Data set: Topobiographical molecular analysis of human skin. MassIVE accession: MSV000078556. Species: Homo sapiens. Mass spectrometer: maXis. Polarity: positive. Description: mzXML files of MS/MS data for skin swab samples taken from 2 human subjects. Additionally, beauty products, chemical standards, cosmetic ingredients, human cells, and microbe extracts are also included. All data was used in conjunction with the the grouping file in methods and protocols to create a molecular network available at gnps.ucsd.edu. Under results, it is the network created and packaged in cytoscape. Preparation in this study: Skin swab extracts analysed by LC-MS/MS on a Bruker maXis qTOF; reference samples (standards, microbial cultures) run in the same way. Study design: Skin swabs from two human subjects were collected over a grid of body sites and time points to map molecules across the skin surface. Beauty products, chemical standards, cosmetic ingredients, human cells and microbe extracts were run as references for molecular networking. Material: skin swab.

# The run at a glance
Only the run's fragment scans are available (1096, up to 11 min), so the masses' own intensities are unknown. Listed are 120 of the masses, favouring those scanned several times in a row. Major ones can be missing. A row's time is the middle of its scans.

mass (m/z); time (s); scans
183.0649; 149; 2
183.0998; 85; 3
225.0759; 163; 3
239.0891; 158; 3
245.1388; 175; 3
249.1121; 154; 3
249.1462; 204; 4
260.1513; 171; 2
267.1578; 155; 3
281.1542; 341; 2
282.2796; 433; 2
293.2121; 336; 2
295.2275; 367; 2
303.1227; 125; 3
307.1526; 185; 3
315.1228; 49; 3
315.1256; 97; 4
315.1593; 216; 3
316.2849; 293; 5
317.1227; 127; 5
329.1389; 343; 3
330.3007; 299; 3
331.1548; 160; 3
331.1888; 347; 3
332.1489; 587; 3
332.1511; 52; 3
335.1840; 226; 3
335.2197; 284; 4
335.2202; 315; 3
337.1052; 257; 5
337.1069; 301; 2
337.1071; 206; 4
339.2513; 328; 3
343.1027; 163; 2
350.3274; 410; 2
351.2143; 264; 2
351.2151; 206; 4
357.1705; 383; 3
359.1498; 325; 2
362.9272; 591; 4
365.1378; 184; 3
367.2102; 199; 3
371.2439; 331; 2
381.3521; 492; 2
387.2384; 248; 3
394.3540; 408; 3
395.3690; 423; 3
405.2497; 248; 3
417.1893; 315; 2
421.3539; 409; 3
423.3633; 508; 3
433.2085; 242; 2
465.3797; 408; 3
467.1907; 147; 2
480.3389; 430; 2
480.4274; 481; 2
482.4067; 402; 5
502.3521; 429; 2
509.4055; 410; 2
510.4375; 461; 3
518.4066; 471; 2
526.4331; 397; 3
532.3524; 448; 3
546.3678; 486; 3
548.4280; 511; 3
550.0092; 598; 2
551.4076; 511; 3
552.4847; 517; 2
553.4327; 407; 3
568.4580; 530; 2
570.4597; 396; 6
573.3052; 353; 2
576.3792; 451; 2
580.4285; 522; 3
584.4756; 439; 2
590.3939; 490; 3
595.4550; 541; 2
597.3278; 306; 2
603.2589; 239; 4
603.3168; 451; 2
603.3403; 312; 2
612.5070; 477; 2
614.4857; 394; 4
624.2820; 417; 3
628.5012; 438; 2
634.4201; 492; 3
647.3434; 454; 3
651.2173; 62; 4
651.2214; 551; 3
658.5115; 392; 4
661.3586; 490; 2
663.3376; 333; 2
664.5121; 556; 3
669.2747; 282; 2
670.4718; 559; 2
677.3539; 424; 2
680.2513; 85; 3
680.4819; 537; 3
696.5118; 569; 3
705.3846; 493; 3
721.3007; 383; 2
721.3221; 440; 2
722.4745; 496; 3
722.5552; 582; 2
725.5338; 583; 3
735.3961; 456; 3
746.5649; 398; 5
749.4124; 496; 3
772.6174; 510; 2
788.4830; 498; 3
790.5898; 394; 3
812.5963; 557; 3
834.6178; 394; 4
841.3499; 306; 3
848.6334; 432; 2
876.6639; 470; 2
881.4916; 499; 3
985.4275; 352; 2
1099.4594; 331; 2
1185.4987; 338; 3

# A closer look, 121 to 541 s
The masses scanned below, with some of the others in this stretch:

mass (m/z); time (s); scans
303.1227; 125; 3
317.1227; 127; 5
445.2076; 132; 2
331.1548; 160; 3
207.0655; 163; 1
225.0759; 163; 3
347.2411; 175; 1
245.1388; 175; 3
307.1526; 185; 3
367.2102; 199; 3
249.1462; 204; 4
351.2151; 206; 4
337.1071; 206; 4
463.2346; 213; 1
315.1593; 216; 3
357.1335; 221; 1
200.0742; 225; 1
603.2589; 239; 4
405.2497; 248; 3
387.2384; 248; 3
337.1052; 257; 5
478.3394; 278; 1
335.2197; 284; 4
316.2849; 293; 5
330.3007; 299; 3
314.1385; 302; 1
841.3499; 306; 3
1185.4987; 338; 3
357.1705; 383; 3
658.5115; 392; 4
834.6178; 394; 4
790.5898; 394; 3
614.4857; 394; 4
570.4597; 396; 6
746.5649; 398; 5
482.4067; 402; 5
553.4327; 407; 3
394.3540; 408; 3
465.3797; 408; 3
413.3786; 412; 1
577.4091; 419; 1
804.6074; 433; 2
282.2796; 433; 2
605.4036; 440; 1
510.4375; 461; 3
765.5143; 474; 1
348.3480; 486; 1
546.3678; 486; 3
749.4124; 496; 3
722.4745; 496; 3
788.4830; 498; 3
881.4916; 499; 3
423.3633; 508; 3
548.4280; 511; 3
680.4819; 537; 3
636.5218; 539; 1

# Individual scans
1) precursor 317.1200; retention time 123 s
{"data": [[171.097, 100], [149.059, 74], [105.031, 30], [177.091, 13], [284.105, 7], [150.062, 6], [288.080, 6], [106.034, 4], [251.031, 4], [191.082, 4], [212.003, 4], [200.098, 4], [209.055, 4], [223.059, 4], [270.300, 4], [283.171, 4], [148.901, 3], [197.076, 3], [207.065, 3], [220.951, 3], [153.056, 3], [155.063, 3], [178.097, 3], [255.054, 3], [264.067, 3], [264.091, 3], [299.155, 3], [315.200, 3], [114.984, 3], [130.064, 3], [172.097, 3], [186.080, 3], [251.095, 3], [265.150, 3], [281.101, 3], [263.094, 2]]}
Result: Likely formula C14H20O8 ([M+H]+, ion C14H21O8+). This scan alone may not settle the call. Estimated probability 0.76.

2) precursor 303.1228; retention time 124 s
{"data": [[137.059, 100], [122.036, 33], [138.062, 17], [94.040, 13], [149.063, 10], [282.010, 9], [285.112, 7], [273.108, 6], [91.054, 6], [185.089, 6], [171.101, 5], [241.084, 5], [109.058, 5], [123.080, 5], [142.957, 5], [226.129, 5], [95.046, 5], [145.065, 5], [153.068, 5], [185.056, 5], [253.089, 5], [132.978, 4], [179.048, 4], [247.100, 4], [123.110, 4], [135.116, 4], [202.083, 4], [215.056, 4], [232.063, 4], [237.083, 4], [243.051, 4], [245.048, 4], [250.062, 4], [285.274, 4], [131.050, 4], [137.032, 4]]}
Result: Assigned product ions: 285.112 C17H17O4+, 137.059 C8H9O2+. Likely formula C17H18O5 ([M+H]+, ion C17H19O5+). Estimated probability 0.82.
Candidates for C17H18O5 [M+H]+, with the chance of each:
COc1ccc(CCC(=O)c2c(O)cc(C)cc2O)cc1O (14%)
Griffithane D, COC1=CC(=O)C(CCCc2ccc(O)c(OC)c2)=CC1=O (3%)
none of these (83%)

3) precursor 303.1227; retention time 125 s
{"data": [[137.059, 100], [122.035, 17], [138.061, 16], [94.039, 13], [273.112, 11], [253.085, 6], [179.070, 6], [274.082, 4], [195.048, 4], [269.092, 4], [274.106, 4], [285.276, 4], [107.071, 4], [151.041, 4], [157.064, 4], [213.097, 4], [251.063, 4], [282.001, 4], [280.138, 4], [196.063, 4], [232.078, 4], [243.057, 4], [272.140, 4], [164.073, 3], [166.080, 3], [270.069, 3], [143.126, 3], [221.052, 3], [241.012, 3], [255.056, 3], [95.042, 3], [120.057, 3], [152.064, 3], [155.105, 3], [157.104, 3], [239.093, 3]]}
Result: Precursor loses CH2O to 273.112. Assigned product ions: 273.112 C16H17O4+, 253.085 C16H13O3+, 179.070 C10H11O3+, 137.059 C8H9O2+. Likely formula C17H18O5 ([M+H]+, ion C17H19O5+). Estimated probability 0.76.

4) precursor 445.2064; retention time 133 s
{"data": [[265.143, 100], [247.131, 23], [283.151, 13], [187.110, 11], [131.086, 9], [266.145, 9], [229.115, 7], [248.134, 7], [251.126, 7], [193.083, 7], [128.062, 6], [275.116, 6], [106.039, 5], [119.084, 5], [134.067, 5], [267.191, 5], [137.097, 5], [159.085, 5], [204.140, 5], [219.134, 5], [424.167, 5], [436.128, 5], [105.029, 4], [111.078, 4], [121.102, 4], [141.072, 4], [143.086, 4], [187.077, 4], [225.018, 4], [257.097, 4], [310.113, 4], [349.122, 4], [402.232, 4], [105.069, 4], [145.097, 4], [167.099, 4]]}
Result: Assigned product ions: 283.151 C15H23O5+, 265.143 C15H21O4+, 247.131 C15H19O3+, 187.110 C13H15O+. Ion formula C21H33O10+; adduct and structure open. Estimated probability 0.95.
Candidates for C21H32O10 [M+H]+, with the chance of each:
dihydrophaseic acid 4-O-glucoside, CC(C=CC1(O)C2(C)COC1(C)CC(OC1OC(CO)C(O)C(O)C1O)C2)=CC(=O)O (20%)
none of these (80%)

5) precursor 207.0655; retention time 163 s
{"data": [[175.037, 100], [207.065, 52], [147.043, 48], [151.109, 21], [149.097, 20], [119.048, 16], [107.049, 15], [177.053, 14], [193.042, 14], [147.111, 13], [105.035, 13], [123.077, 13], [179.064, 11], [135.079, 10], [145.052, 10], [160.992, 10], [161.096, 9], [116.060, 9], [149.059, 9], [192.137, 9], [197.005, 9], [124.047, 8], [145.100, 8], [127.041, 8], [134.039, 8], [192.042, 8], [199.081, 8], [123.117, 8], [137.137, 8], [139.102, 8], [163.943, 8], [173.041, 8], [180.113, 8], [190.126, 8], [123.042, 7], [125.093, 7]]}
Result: Fragment formulas: 175.037 C10H7O3+, 147.043 C9H7O2+, 119.048 C8H7O+. Ion formula C11H11O4+; adduct and structure open. Estimated probability 0.97.

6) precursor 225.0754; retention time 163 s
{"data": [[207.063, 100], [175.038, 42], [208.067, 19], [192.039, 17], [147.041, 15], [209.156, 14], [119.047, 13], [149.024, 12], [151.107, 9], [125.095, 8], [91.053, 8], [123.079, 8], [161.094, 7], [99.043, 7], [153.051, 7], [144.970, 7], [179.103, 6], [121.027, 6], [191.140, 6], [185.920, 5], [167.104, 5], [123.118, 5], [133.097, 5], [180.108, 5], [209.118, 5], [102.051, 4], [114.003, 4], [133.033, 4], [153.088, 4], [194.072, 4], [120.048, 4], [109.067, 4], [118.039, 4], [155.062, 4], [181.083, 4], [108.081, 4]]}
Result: Fragment formulas: 207.063 C11H11O4+, 175.038 C10H7O3+, 149.024 C8H5O3+, 119.047 C8H7O+. Ion formula C11H13O5+; adduct and structure open. Estimated probability 0.99.
Candidates for C11H12O5 [M+H]+, with the chance of each:
Sinapic acid, COc1cc(C=CC(=O)O)cc(OC)c1O (20%)
3-(3-hydroxy-4,5-dimethoxyphenyl)prop-2-enoic acid, COc1cc(C=CC(=O)O)cc(O)c1OC (5%)
3-(2-hydroxy-3,4-dimethoxyphenyl)prop-2-enoic acid, COc1ccc(C=CC(=O)O)c(O)c1OC (4%)
none of these (71%)

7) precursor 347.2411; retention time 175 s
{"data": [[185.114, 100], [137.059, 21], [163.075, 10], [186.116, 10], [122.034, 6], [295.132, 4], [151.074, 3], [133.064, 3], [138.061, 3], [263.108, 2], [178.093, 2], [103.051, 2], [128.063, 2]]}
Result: Ion formula C16H36NaO6+; adduct and structure open. Estimated probability 0.98. Class: Organooxygen compounds.

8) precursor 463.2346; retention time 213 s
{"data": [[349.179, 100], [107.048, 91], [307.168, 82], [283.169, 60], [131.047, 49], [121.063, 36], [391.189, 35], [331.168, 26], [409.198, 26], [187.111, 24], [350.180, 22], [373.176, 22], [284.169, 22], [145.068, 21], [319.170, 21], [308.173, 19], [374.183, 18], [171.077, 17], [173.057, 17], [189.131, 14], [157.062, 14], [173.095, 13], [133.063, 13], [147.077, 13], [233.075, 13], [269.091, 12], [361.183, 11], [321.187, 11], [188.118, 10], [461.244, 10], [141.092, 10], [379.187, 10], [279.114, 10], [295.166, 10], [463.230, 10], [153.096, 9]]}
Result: Assigned ions: 391.189 C25H27O4+, 349.179 C23H25O3+, 283.169 C19H23O2+, 131.047 C9H7O+, 121.063 C8H9O+, 107.048 C7H7O+. Likely formula C25H34O8 ([M+H]+, ion C25H35O8+). Estimated probability 0.96.
Candidates for C25H34O8 [M+H]+, with the chance of each:
OCC1OC(OC(CCCCc2ccc(O)cc2)CCc2ccc(O)cc2)C(O)C(O)C1O (10%)
none of these (90%)

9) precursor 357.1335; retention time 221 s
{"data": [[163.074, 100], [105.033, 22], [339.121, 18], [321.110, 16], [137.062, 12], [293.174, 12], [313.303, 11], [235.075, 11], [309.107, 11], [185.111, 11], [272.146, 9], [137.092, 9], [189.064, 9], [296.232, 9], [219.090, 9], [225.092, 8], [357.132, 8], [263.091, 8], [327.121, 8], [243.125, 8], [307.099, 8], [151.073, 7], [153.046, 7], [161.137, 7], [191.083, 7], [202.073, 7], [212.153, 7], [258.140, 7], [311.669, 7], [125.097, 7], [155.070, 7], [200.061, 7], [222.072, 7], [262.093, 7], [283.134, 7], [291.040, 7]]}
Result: Precursor loses H2O to 339.121, 2 H2O to 321.110. Assigned ions: 339.121 C20H19O5+, 321.110 C20H17O4+, 309.107 C19H17O4+, 235.075 C16H11O2+, 163.074 C10H11O2+, 105.033 C7H5O+. Best ion formula, uncertain: C20H21O6+. Estimated probability 0.63.

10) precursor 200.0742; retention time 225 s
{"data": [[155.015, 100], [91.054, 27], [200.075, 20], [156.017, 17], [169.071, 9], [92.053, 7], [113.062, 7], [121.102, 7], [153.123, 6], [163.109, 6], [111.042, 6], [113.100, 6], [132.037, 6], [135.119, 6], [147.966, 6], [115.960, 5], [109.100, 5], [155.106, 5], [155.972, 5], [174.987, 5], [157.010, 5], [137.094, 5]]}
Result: Assigned ions: 155.015 C7H7O2S+, 91.054 C7H7+. Ion formula C9H14NO2S+; adduct and structure open. Estimated probability 1.00. Class: Benzene and substituted derivatives.

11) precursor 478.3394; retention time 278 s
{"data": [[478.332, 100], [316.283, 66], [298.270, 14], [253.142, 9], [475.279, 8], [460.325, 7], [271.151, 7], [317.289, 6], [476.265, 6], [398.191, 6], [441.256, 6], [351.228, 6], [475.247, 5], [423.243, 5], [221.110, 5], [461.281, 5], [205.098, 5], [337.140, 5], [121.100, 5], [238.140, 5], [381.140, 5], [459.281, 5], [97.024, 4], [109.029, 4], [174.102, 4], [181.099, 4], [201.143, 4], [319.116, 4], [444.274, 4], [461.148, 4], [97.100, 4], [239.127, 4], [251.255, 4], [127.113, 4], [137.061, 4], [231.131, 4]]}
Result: Precursor loses H2O to 460.325, C6H10O5 to 316.283. Fragment formulas: 460.325 C24H46NO7+, 316.283 C18H38NO3+, 298.270 C18H36NO2+, 253.142 C14H21O4+, 205.098 C16H13+, 121.100 C9H13+. Best ion formula, uncertain: C24H48NO8+. Estimated probability 0.58.

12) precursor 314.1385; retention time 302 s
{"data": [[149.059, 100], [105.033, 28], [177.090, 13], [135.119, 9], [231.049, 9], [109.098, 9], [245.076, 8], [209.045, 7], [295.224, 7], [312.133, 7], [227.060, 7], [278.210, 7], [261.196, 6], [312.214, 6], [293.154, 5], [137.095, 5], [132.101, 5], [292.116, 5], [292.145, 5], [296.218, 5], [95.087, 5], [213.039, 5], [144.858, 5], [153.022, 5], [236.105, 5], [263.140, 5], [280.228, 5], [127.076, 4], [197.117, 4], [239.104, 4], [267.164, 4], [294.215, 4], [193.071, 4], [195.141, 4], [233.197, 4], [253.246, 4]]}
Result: Assigned product ions: 177.090 C11H13O2+, 149.059 C9H9O2+, 105.033 C7H5O+. Ion formula C18H20NO4+; adduct and structure open. Estimated probability 0.93.

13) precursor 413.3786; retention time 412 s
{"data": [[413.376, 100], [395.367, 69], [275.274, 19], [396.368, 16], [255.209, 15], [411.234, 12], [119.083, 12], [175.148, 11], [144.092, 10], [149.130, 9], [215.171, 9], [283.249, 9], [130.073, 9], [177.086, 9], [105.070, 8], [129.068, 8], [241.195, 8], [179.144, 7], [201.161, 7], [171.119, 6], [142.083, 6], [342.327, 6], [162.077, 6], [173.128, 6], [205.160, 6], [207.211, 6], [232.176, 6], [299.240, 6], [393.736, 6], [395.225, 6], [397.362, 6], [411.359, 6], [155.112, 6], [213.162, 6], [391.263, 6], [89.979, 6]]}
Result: Assigned product ions: 395.367 C29H47+, 275.274 C20H35+. Ion formula C29H49O+; adduct and structure open. Estimated probability 0.90.
Candidates for C29H48O [M+H]+, with the chance of each:
4,4-dimethyl-8,14-cholestadien-3beta-ol, CC(C)CCCC(C)C1CC=C2C3=C(CCC21C)C1(C)CCC(O)C(C)(C)C1CC3 (17%)
Conicasterol, C=C1C(O)CCC2(C)C1CCC1=C3CCC(C(C)CCC(C)C(C)C)C3(C)CCC12 (5%)
none of these (78%)

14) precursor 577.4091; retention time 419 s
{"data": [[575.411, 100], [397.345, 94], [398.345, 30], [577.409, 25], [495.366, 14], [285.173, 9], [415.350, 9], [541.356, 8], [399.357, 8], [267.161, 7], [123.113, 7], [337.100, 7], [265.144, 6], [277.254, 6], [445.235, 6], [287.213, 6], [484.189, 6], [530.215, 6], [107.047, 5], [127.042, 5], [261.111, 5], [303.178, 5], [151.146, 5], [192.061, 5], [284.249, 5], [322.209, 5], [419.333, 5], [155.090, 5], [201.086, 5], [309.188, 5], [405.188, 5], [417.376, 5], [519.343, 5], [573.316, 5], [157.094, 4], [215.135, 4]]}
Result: Precursor loses C6H12O6 to 397.345. Assigned ions: 495.366 C29H51O6+, 415.350 C28H47O2+, 399.357 C28H47O+, 397.345 C28H45O+. Best ion formula, uncertain: C34H57O7+.

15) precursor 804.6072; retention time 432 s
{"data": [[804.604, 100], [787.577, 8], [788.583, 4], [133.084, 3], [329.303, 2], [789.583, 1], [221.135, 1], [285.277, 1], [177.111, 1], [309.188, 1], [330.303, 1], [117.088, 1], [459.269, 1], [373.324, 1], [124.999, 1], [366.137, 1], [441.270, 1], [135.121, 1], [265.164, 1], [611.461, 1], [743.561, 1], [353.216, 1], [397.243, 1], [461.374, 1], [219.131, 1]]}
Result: Fragments: 787.577 C40H83O14+, 133.084 C6H13O3+. Likely formula C40H82O14 ([M+NH4]+, ion C40H86NO14+). Estimated probability 0.93. Class: Organooxygen compounds.
Candidates for C40H82O14 [M+NH4]+, with the chance of each:
CCCCCCCCCCCCCCOCCOCCOCCOCCOCCOCCOCCOCCOCCOCCOCCOCCOCCO (41%)
none of these (59%)

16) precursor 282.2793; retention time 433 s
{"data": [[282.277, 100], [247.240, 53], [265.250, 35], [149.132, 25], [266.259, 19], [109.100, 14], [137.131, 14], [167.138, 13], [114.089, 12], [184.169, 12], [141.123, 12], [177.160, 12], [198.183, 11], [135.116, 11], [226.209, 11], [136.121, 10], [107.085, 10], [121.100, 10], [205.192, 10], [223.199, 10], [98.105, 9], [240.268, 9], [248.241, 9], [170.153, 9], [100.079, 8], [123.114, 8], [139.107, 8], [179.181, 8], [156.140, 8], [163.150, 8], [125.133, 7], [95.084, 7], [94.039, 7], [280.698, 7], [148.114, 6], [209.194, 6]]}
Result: Assigned product ions: 265.250 C18H33O+, 247.240 C18H31+, 149.132 C11H17+, 137.131 C10H17+, 114.089 C6H12NO+, 109.100 C8H13+. Ion formula C18H36NO+; adduct and structure open. Estimated probability 0.96.

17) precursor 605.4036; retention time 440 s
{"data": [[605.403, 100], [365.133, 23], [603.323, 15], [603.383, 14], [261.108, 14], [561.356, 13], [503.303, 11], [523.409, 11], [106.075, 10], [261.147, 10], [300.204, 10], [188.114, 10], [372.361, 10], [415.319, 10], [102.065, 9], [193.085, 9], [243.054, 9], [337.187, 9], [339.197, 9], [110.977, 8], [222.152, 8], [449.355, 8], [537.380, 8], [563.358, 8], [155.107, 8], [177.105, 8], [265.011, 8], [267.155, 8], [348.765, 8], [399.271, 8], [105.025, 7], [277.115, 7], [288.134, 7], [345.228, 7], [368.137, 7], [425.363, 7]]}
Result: Precursor loses C3H6 to 563.358. Ion formula C30H62KO9+; adduct and structure open. This ion alone may not settle the call.

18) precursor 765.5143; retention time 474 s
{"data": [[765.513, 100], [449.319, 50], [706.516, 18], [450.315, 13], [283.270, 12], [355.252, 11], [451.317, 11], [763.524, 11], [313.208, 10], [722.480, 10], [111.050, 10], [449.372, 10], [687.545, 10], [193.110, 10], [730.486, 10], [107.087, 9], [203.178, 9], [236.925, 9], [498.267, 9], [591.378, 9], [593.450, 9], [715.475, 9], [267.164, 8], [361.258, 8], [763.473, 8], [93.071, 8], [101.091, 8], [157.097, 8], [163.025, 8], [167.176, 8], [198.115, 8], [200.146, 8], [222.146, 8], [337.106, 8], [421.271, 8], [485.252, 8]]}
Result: Ion formula C38H78KO12+; adduct and structure open. This ion alone may not settle the call.

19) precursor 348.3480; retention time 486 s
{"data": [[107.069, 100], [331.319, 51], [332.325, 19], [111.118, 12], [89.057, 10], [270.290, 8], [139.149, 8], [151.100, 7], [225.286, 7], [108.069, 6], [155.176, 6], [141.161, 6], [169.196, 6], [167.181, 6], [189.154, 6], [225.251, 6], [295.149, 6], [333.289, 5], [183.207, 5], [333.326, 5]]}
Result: Peaks explained: 331.319 C20H43O3+, 107.069 C4H11O3+. Likely formula C20H42O3 ([M+NH4]+, ion C20H46NO3+). Estimated probability 0.92.
Candidates for C20H42O3 [M+NH4]+, with the chance of each:
2-(2-hexadecoxyethoxy)ethanol, CCCCCCCCCCCCCCCCOCCOCCO (34%)
CC(C)CCCCCCCCCCCCCOCCOCCO (in silico) (3%)
none of these (63%)

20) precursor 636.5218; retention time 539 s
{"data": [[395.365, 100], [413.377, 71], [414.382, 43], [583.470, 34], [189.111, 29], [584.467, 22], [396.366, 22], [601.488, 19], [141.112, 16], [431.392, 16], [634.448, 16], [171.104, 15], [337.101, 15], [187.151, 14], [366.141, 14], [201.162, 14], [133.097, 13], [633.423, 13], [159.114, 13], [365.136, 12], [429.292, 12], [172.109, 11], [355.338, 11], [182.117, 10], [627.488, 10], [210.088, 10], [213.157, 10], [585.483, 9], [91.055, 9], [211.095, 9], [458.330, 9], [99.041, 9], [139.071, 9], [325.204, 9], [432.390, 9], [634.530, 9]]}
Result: Peaks explained: 584.467 C37H62NO4+, 583.470 C38H63O4+, 413.377 C29H49O+, 189.111 C9H17O4+. Best ion formula, uncertain: C38H70NO6+. Estimated probability 0.55.

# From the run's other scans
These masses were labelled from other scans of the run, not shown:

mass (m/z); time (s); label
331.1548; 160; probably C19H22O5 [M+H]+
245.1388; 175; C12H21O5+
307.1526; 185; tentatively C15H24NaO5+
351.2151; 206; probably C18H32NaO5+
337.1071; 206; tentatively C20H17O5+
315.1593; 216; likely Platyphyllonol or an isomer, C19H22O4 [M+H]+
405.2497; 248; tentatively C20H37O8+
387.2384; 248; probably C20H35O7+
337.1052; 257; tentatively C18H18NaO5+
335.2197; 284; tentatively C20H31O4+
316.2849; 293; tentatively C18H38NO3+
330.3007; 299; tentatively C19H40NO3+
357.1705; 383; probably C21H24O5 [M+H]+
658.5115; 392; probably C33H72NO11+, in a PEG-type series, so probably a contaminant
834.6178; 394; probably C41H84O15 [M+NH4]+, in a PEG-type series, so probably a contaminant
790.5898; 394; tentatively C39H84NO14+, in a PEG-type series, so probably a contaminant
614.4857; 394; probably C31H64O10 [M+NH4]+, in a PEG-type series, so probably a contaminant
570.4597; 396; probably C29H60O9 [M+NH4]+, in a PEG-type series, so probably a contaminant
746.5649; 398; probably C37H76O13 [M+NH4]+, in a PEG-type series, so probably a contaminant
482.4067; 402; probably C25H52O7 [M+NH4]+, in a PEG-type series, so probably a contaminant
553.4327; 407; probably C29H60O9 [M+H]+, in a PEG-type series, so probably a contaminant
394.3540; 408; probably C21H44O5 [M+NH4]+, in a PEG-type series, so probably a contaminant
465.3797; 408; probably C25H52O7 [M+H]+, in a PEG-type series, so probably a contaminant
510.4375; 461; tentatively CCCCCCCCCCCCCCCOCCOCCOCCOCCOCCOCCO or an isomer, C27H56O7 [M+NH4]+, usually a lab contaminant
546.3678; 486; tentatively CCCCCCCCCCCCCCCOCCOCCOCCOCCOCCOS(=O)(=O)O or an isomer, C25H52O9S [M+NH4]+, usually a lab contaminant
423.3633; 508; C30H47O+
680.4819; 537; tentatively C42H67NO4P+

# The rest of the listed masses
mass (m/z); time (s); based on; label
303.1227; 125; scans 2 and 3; probably C17H18O5 [M+H]+
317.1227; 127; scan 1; probably C14H20O8 [M+H]+
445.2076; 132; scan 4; C21H33O10+
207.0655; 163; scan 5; C11H11O4+
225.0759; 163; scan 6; C11H13O5+
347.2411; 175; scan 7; C16H36NaO6+
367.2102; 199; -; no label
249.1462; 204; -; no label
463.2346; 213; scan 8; probably C25H34O8 [M+H]+
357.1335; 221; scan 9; tentatively C20H21O6+
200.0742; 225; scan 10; C9H14NO2S+
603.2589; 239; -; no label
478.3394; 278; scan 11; tentatively C24H48NO8+
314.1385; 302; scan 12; C18H20NO4+
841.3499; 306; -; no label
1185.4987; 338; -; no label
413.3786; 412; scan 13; C29H49O+
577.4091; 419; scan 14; tentatively C34H57O7+
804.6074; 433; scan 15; probably C40H82O14 [M+NH4]+
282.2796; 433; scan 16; C18H36NO+
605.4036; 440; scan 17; probably C30H62KO9+
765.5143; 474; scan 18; probably C38H78KO12+
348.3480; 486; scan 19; probably C20H42O3 [M+NH4]+, in a PEG-type series, so probably a contaminant
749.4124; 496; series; probably a PEG-type polymer or detergent, in a series 44.026 Da apart in neutral mass
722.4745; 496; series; probably a PEG-type polymer or detergent, in a series 44.026 Da apart in neutral mass
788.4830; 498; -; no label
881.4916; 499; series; probably a PEG-type polymer or detergent, in a series 44.026 Da apart in neutral mass
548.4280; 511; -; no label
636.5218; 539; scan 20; tentatively C38H70NO6+